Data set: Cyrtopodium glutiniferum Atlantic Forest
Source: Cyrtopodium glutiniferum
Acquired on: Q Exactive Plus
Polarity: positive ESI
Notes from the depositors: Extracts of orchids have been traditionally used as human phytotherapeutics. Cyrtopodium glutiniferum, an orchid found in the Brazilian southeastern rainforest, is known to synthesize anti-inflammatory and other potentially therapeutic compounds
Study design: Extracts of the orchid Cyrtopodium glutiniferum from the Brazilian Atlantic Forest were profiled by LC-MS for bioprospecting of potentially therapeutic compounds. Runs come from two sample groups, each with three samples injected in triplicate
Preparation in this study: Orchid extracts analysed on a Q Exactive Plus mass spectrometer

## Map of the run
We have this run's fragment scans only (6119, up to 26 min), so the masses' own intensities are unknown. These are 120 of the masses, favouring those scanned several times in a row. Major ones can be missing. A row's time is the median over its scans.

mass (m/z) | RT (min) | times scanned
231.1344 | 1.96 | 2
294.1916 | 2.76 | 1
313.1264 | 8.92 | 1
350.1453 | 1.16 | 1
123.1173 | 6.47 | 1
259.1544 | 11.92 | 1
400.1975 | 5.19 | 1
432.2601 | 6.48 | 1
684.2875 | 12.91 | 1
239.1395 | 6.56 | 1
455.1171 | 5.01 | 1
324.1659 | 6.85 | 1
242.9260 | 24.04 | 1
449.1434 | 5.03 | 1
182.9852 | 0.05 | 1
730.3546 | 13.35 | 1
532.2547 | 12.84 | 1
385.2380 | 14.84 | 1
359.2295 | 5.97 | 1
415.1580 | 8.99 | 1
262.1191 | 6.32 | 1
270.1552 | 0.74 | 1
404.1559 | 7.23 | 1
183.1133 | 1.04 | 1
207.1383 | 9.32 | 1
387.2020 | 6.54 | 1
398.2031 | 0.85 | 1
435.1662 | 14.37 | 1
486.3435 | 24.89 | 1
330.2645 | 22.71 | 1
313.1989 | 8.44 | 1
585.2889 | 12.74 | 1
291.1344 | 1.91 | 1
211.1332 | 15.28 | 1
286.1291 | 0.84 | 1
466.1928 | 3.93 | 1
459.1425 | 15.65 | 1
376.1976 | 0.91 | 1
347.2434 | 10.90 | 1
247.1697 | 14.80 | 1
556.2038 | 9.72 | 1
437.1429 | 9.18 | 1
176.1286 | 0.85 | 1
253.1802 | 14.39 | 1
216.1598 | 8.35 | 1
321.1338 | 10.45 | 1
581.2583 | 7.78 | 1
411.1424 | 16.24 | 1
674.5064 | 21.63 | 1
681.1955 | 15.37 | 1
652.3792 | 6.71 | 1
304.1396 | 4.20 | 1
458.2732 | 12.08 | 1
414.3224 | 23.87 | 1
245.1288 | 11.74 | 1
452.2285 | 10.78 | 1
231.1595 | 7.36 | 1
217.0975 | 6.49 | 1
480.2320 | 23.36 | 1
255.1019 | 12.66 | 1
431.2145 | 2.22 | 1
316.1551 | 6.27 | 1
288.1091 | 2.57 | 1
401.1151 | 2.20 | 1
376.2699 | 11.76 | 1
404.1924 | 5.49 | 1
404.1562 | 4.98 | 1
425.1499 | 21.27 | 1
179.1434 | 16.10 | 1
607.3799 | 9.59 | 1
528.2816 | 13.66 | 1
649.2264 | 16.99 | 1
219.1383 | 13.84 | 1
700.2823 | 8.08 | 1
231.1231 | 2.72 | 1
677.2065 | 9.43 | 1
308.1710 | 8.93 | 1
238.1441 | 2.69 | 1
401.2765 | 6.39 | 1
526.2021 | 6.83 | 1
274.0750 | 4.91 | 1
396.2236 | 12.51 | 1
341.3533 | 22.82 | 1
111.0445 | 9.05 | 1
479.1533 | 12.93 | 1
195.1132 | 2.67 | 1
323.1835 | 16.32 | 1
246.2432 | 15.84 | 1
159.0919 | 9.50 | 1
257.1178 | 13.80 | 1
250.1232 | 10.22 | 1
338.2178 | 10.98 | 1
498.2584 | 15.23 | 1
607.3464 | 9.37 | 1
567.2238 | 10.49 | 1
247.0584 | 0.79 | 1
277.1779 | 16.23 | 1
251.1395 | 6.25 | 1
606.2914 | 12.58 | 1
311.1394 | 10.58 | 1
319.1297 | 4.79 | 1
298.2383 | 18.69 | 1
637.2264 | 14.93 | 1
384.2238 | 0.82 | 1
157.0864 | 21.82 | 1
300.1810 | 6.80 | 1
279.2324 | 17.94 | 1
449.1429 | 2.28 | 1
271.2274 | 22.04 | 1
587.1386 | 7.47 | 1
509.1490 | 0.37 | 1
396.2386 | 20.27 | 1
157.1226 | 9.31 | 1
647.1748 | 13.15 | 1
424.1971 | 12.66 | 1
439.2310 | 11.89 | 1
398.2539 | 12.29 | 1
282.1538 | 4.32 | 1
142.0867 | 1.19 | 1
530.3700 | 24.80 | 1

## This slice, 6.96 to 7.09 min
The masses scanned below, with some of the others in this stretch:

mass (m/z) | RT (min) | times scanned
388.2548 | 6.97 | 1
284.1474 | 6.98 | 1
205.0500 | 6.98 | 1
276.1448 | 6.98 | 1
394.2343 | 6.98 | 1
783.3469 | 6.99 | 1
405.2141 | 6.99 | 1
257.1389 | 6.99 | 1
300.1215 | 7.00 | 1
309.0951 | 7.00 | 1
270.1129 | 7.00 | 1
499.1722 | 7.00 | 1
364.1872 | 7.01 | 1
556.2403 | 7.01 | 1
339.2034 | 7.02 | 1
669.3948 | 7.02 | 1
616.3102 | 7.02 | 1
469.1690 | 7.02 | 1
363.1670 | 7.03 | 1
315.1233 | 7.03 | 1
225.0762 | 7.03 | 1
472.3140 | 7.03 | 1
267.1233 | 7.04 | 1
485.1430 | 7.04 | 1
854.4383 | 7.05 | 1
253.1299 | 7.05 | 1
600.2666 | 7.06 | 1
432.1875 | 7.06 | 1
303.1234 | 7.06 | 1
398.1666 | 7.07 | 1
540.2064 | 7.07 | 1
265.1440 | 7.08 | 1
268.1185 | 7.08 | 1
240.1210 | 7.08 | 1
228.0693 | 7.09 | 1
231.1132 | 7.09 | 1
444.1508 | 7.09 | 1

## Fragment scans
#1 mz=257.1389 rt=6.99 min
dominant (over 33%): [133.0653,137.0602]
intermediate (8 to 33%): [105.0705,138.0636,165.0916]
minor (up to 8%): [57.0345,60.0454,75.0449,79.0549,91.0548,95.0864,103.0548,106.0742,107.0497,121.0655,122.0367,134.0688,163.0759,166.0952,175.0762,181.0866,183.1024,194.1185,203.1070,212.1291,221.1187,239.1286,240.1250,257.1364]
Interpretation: Tentatively 2-[4-(3-Hydroxypropyl)-2-methoxyphenoxy]-1,3-propanediol, COc1cc(CCCO)ccc1OC(CO)CO (C13H20O5, [M+H]+). Class: Phenol ethers.
Chance of each structure for C13H20O5 [M+H]+:
- 0.64 2-[4-(3-Hydroxypropyl)-2-methoxyphenoxy]-1,3-propanediol, COc1cc(CCCO)ccc1OC(CO)CO
- 0.36 not listed
Peak formulas, by exact mass:
- 57.0345 C3H5O+
- 105.0705 C8H9+
- 133.0653 C9H9O+
- 137.0602 C8H9O2+
- 163.0759 C10H11O2+
- 165.0916 C10H13O2+ (loss of C3H8O3)
- 183.1024 C10H15O3+ (loss of C3H6O2)

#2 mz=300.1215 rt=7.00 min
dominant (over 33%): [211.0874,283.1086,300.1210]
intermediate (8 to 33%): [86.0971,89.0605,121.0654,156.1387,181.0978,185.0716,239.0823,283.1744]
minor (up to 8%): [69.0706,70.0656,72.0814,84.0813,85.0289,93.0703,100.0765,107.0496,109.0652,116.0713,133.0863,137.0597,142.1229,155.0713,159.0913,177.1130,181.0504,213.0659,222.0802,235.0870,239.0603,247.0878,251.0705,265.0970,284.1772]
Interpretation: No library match. Formula: undetermined. Small ions: 156.1387 C9H18NO+, 133.0863 C6H13O3+, 121.0654 C8H9O+, 89.0605 C4H9O2+, 86.0971 C5H12N+. Commonly read as 89.0605 (polyethylene glycol unit), though other structures fit.

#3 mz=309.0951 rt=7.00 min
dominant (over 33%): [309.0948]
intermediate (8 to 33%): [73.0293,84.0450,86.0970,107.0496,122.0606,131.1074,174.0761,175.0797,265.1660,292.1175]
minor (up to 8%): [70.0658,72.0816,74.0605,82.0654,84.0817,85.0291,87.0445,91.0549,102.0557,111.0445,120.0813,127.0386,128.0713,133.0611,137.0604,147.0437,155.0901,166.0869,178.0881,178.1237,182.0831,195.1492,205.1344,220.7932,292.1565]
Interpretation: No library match. Formula: undetermined. Losses from the precursor: C6H10O5 to 147.0437. Small ions: 137.0604 C8H9O2+, 131.1074 C7H15O2+, 128.0713 C6H10NO2+, 122.0606 C7H8NO+, 120.0813 C8H10N+, 111.0445 C6H7O2+, 107.0496 C7H7O+, 102.0557 C4H8NO2+, 91.0549 C7H7+, 87.0445 C4H7O2+, 86.0970 C5H12N+, 85.0291 C4H5O2+, 84.0817 C5H10N+, 84.0450 C4H6NO+, 82.0654 C5H8N+, 74.0605 C3H8NO+, 73.0293 C3H5O2+, 72.0816 C4H10N+, 70.0658 C4H8N+. Commonly read as 120.0813 (phenylalanine immonium), 91.0549 (benzyl or tropylium), 86.0970 (leucine or isoleucine immonium), though other structures fit.

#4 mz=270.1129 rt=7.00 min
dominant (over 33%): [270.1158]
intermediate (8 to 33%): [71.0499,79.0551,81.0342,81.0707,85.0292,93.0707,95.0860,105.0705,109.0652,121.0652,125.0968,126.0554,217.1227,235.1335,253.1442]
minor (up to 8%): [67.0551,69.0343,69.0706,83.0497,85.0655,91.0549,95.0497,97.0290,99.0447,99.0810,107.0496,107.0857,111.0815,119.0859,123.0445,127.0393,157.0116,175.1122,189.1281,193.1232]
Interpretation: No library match. Formula: undetermined. Small ions: 126.0554 C6H8NO2+, 123.0445 C7H7O2+, 121.0652 C8H9O+, 119.0859 C9H11+, 111.0815 C7H11O+, 109.0652 C7H9O+, 107.0857 C8H11+, 107.0496 C7H7O+, 105.0705 C8H9+, 99.0810 C6H11O+, 99.0447 C5H7O2+, 97.0290 C5H5O2+, 95.0860 C7H11+, 95.0497 C6H7O+, 93.0707 C7H9+, 91.0549 C7H7+, 85.0655 C5H9O+, 85.0292 C4H5O2+, 83.0497 C5H7O+, 81.0707 C6H9+, 81.0342 C5H5O+, 79.0551 C6H7+, 71.0499 C4H7O+, 69.0706 C5H9+, 69.0343 C4H5O+, 67.0551 C5H7+. Commonly read as 91.0549 (benzyl or tropylium), though other structures fit.

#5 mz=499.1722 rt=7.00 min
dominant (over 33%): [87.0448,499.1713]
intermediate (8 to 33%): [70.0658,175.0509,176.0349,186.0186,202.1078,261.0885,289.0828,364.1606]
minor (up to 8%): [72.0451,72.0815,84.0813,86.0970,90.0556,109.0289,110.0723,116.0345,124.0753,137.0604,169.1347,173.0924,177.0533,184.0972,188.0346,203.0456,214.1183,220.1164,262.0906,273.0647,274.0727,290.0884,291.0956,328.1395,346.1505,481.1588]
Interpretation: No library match. Formula: undetermined. Small ions: 137.0604 C8H9O2+, 116.0345 C4H6NO3+, 109.0289 C6H5O2+, 90.0556 C3H8NO2+, 87.0448 C4H7O2+, 86.0970 C5H12N+, 72.0815 C4H10N+, 70.0658 C4H8N+. Commonly read as 70.0658 (proline immonium), though other structures fit.

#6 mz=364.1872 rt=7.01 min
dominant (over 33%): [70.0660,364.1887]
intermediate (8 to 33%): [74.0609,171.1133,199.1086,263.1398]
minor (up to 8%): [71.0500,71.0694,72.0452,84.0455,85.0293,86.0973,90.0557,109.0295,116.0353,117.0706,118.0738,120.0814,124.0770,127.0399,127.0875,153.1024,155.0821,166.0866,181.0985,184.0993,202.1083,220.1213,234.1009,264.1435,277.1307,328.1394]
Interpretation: [M+H]+ of C18H25N3O5; a weak lead is Thr-Pro-Phe, CC(O)C(N)C(=O)N1CCCC1C(=O)NC(Cc1ccccc1)C(=O)O or something close to it. Class: Polypeptides.
Chance of each structure for C18H25N3O5 [M+H]+:
- 0.41 Thr-Pro-Phe, CC(O)C(N)C(=O)N1CCCC1C(=O)NC(Cc1ccccc1)C(=O)O
- 0.59 not listed
Peak formulas, by exact mass:
- 70.0660 C4H8N+
- 74.0609 C3H8NO+
- 90.0557 C3H8NO2+
- 117.0706 C9H9+
- 120.0814 C8H10N+
- 166.0866 C9H12NO2+
- 171.1133 C8H15N2O2+
- 199.1086 C9H15N2O3+
- 202.1083 C9H16NO4+
- 263.1398 C14H19N2O3+
- 364.1887 precursor

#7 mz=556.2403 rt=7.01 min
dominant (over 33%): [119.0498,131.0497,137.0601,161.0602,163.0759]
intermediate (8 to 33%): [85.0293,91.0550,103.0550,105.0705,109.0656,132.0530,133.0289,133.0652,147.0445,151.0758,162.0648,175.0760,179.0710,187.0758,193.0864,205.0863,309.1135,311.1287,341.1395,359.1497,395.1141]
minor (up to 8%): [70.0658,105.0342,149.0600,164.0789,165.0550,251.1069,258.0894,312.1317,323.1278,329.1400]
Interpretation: The ion is C26H38NO12+.
Peak formulas, by exact mass:
- 85.0293 C4H5O2+
- 91.0550 C7H7+
- 103.0550 C8H7+
- 105.0342 C7H5O+
- 105.0705 C8H9+
- 109.0656 C7H9O+
- 119.0498 C8H7O+
- 131.0497 C9H7O+
- 133.0289 C8H5O2+
- 133.0652 C9H9O+
- 137.0601 C8H9O2+
- 147.0445 C9H7O2+
- 149.0600 C9H9O2+
- 151.0758 C9H11O2+
- 161.0602 C10H9O2+
- 163.0759 C10H11O2+
- 165.0550 C9H9O3+
- 175.0760 C11H11O2+
- 179.0710 C10H11O3+
- 187.0758 C12H11O2+
- 193.0864 C11H13O3+
- 205.0863 C12H13O3+
- 329.1400 C19H21O5+

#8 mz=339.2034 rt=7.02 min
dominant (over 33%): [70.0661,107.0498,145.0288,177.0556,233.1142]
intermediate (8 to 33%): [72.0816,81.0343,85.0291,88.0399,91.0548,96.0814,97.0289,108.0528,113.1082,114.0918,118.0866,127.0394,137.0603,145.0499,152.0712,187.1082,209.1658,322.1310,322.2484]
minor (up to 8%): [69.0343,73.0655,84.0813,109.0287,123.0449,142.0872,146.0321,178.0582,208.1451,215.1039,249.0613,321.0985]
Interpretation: Ion formula probably C16H27N4O4+. Another ion of the same compound would help confirm this.
Peak formulas, by exact mass:
- 69.0343 C4H5O+
- 70.0661 C4H8N+
- 72.0816 C4H10N+
- 73.0655 C4H9O+
- 81.0343 C5H5O+
- 84.0813 C5H10N+
- 85.0291 C4H5O2+
- 88.0399 C3H6NO2+
- 91.0548 C7H7+
- 96.0814 C6H10N+
- 97.0289 C5H5O2+
- 107.0498 C7H7O+
- 109.0287 C6H5O2+
- 113.1082 C6H13N2+
- 114.0918 C6H12NO+
- 118.0866 C5H12NO2+
- 123.0449 C7H7O2+
- 127.0394 C6H7O3+
- 137.0603 C8H9O2+
- 142.0872 C7H12NO2+
- 145.0288 C9H5O2+
- 145.0499 C6H9O4+
- 152.0712 C8H10NO2+
- 177.0556 C10H9O3+
- 187.1082 C8H15N2O3+
- 208.1451 C11H18N3O+
- 209.1658 C12H21N2O+
- 215.1039 C9H15N2O4+

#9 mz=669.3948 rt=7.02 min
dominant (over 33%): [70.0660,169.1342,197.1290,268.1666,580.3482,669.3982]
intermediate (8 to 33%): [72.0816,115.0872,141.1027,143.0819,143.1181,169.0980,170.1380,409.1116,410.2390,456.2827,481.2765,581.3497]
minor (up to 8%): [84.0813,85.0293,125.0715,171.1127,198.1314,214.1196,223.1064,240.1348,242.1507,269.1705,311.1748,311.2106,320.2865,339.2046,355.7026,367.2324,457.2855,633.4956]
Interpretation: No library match. Formula: undetermined. Small ions: 169.1342 C9H17N2O+, 169.0980 C8H13N2O2+, 143.0819 C6H11N2O2+, 141.1027 C7H13N2O+, 115.0872 C5H11N2O+, 72.0816 C4H10N+, 70.0660 C4H8N+. Commonly read as 70.0660 (proline immonium), though other structures fit.

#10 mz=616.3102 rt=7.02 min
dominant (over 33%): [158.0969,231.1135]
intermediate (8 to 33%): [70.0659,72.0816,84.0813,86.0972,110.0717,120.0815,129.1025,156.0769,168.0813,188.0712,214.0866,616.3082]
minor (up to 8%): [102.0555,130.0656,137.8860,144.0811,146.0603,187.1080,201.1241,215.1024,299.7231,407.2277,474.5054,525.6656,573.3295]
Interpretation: C29H42N7O8+; most likely C29H41N7O8 as [M+H]+. No structure assigned. This scan alone may not settle the call.
Peak formulas, by exact mass:
- 70.0659 C4H8N+
- 72.0816 C4H10N+
- 84.0813 C5H10N+
- 86.0972 C5H12N+
- 110.0717 C5H8N3+
- 120.0815 C8H10N+
- 129.1025 C6H13N2O+
- 130.0656 C9H8N+
- 146.0603 C9H8NO+
- 156.0769 C6H10N3O2+
- 158.0969 C11H12N+
- 168.0813 C12H10N+
- 187.1080 C8H15N2O3+
- 188.0712 C11H10NO2+
- 201.1241 C9H17N2O3+
- 214.0866 C13H12NO2+
- 231.1135 C13H15N2O2+
- 616.3082 precursor

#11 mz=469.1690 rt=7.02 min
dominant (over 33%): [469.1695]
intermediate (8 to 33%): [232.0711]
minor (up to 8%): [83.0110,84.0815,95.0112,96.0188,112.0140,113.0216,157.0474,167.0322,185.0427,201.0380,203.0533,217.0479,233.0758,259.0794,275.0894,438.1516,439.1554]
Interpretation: [M+Na]+ of C20H30O11; a weak lead is COc1cc(C=CCO)cc(OC)c1OC(CO)COC1OC(CO)C(O)C(O)C1O or something close to it. Class: Organooxygen compounds.
Peak formulas, by exact mass:
- 83.0110 C2H4NaO2+
- 95.0112 C3H4NaO2+
- 113.0216 C3H6NaO3+
- 157.0474 C5H10NaO4+
- 185.0427 C6H10NaO5+
- 201.0380 C6H10NaO6+
- 203.0533 C6H12NaO6+
- 217.0479 C10H10NaO4+
- 232.0711 C11H13NaO4+•
- 259.0794 C9H16NaO7+
- 438.1516 C19H27NaO10+•
- 469.1695 precursor

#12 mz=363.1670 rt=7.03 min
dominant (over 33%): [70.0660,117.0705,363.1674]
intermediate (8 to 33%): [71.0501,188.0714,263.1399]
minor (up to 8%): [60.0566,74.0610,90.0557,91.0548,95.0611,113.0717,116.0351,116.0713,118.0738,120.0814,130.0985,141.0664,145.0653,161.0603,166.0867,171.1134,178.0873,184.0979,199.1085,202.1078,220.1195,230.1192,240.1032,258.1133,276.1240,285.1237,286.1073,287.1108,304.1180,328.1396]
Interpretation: C17H23N4O5+; most likely C17H22N4O5 as [M+H]+. No structure assigned.
Peak formulas, by exact mass:
- 70.0660 C4H8N+
- 71.0501 C4H7O+
- 74.0610 C3H8NO+
- 90.0557 C3H8NO2+
- 95.0611 C5H7N2+
- 116.0713 C5H10NO2+
- 117.0705 C9H9+
- 120.0814 C8H10N+
- 141.0664 C6H9N2O2+
- 145.0653 C10H9O+
- 161.0603 C10H9O2+
- 166.0867 C9H12NO2+
- 171.1134 C8H15N2O2+
- 184.0979 C9H14NO3+
- 188.0714 C11H10NO2+
- 199.1085 C9H15N2O3+
- 202.1078 C9H16NO4+
- 240.1032 C15H14NO2+
- 258.1133 C15H16NO3+
- 263.1399 C14H19N2O3+
- 276.1240 C15H18NO4+ (loss of C2H5N3O)
- 286.1073 C14H14N4O3+•
- 363.1674 precursor

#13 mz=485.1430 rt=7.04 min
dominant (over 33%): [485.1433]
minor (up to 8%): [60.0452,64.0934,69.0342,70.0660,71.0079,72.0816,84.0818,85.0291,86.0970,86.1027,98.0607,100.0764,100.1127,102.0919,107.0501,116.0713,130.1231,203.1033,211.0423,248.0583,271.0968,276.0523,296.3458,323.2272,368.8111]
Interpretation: Elutes with scan 11, and the two masses fit one molecule, C20H30O11, as [M+Na]+ there and [M+K]+ here. Without that clue: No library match. Formula: undetermined. Small ions: 130.1231 C7H16NO+, 116.0713 C5H10NO2+, 107.0501 C7H7O+, 102.0919 C5H12NO+, 100.1127 C6H14N+, 100.0764 C5H10NO+, 98.0607 C5H8NO+, 86.0970 C5H12N+, 85.0291 C4H5O2+, 72.0816 C4H10N+, 70.0660 C4H8N+, 69.0342 C4H5O+, 60.0452 C2H6NO+. Commonly read as 86.0970 (leucine or isoleucine immonium), 70.0660 (proline immonium), though other structures fit.

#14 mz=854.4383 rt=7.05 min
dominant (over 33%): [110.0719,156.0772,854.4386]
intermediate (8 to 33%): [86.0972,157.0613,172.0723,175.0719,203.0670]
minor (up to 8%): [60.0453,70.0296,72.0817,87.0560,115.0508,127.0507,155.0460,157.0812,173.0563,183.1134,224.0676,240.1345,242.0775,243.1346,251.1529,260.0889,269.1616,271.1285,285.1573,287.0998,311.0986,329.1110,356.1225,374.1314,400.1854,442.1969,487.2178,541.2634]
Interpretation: Ion formula probably C36H60N11O13+.
Peak formulas, by exact mass:
- 60.0453 C2H6NO+
- 70.0296 C3H4NO+
- 72.0817 C4H10N+
- 86.0972 C5H12N+
- 87.0560 C3H7N2O+
- 110.0719 C5H8N3+
- 115.0508 C4H7N2O2+
- 127.0507 C5H7N2O2+
- 155.0460 C6H7N2O3+
- 156.0772 C6H10N3O2+
- 157.0613 C6H9N2O3+
- 172.0723 C6H10N3O3+
- 173.0563 C6H9N2O4+
- 175.0719 C6H11N2O4+
- 183.1134 C9H15N2O2+
- 203.0670 C7H11N2O5+
- 224.0676 C9H10N3O4+
- 243.1346 C11H19N2O4+
- 260.0889 C9H14N3O6+
- 271.1285 C8H15N8O3+
- 285.1573 C12H21N4O4+
- 329.1110 C12H17N4O7+
- 854.4386 precursor

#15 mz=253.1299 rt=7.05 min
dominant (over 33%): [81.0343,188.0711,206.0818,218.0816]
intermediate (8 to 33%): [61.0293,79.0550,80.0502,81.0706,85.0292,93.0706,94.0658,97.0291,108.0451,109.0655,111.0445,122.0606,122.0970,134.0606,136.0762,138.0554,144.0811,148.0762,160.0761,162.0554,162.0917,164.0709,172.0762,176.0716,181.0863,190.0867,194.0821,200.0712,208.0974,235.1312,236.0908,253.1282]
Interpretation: Ion formula probably C11H17N4O3+. This spectrum alone may not be enough to confirm it.
Chance of each structure for C11H16N4O3 [M+H]+:
- 0.12 Histidylproline, NC(Cc1c[nH]cn1)C(=O)N1CCCC1C(=O)O
- 0.88 not listed
Peak formulas, by exact mass:
- 61.0293 C2H5O2+
- 79.0550 C6H7+
- 80.0502 C5H6N+
- 81.0343 C5H5O+
- 81.0706 C6H9+
- 85.0292 C4H5O2+
- 93.0706 C7H9+
- 94.0658 C6H8N+
- 97.0291 C5H5O2+
- 108.0451 C6H6NO+
- 109.0655 C7H9O+
- 111.0445 C6H7O2+
- 122.0606 C7H8NO+
- 122.0970 C8H12N+
- 134.0606 C8H8NO+
- 136.0762 C8H10NO+
- 138.0554 C7H8NO2+
- 144.0811 C10H10N+
- 148.0762 C9H10NO+
- 160.0761 C10H10NO+ (loss of CH7N3O2)
- 162.0554 C9H8NO2+ (loss of C2H9N3O)
- 162.0917 C10H12NO+ (loss of CH5N3O2)
- 164.0709 C9H10NO2+ (loss of C2H7N3O)
- 176.0716 C10H10NO2+ (loss of CH7N3O)
- 194.0821 C10H12NO3+ (loss of CH5N3)
- 253.1282 precursor

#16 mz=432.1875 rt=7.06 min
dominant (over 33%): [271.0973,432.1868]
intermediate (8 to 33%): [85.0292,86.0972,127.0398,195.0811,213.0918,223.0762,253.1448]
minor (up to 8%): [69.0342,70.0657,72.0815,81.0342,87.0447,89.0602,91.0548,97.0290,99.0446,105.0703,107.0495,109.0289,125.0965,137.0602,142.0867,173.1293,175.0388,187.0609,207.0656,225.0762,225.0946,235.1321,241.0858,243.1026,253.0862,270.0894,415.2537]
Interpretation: Ion formula probably C19H30NO10+. Another ion of the same compound would help confirm this.
Peak formulas, by exact mass:
- 69.0342 C4H5O+
- 81.0342 C5H5O+
- 85.0292 C4H5O2+
- 86.0972 C5H12N+
- 89.0602 C4H9O2+
- 97.0290 C5H5O2+
- 99.0446 C5H7O2+
- 105.0703 C8H9+
- 107.0495 C7H7O+
- 109.0289 C6H5O2+
- 127.0398 C6H7O3+
- 195.0811 C14H11O+
- 207.0656 C11H11O4+
- 213.0918 C14H13O2+
- 223.0762 C15H11O2+
- 225.0762 C11H13O5+
- 253.1448 C14H21O4+
- 271.0973 C16H15O4+
- 432.1868 precursor

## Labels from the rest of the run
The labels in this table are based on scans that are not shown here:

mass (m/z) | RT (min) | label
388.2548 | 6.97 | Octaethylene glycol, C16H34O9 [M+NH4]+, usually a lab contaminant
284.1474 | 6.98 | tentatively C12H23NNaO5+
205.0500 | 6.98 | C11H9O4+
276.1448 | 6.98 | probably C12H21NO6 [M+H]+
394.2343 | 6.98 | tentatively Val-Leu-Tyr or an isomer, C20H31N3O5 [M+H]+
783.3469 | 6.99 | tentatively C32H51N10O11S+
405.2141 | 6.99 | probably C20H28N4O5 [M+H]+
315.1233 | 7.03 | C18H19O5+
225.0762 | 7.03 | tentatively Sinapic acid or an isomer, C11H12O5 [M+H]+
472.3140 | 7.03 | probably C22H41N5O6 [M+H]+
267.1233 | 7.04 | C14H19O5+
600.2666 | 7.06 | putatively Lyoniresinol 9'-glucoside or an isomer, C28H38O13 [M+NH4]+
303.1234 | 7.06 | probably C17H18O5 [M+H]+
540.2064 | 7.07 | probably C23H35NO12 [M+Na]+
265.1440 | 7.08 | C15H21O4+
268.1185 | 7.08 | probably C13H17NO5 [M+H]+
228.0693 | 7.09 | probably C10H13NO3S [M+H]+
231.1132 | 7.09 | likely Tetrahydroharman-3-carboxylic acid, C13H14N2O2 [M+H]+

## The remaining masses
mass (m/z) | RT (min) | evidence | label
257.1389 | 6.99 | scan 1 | tentatively 2-[4-(3-Hydroxypropyl)-2-methoxyphenoxy]-1,3-propanediol, C13H20O5 [M+H]+
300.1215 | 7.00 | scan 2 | unknown
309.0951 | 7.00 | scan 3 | unknown
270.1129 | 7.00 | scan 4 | unknown
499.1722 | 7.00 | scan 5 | unknown
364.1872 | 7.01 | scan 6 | tentatively Thr-Pro-Phe or an isomer, C18H25N3O5 [M+H]+
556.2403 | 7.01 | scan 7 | C26H38NO12+
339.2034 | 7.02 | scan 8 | tentatively C16H27N4O4+
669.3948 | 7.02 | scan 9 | unknown
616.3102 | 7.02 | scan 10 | probably C29H41N7O8 [M+H]+
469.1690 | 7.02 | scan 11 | tentatively COc1cc(C=CCO)cc(OC)c1OC(CO)COC1OC(CO)C(O)C(O)C1O or an isomer, C20H30O11 [M+Na]+
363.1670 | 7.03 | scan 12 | probably C17H22N4O5 [M+H]+
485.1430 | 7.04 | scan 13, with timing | probably [M+K]+ of the molecule that gives 469.1690 (C20H30O11)
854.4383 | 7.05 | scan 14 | tentatively C36H60N11O13+
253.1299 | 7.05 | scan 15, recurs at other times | tentatively C11H17N4O3+ (perhaps background, or a peak's tail)
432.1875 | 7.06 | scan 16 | tentatively C19H30NO10+
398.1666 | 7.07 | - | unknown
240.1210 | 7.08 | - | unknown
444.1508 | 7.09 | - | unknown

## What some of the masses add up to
- At 7.02 min, 2 masses probably come from one molecule, tentatively COc1cc(C=CCO)cc(OC)c1OC(CO)COC1OC(CO)C(O)C(O)C1O or an isomer (C20H30O11): 469.1690 [M+Na]+ and 485.1430 [M+K]+.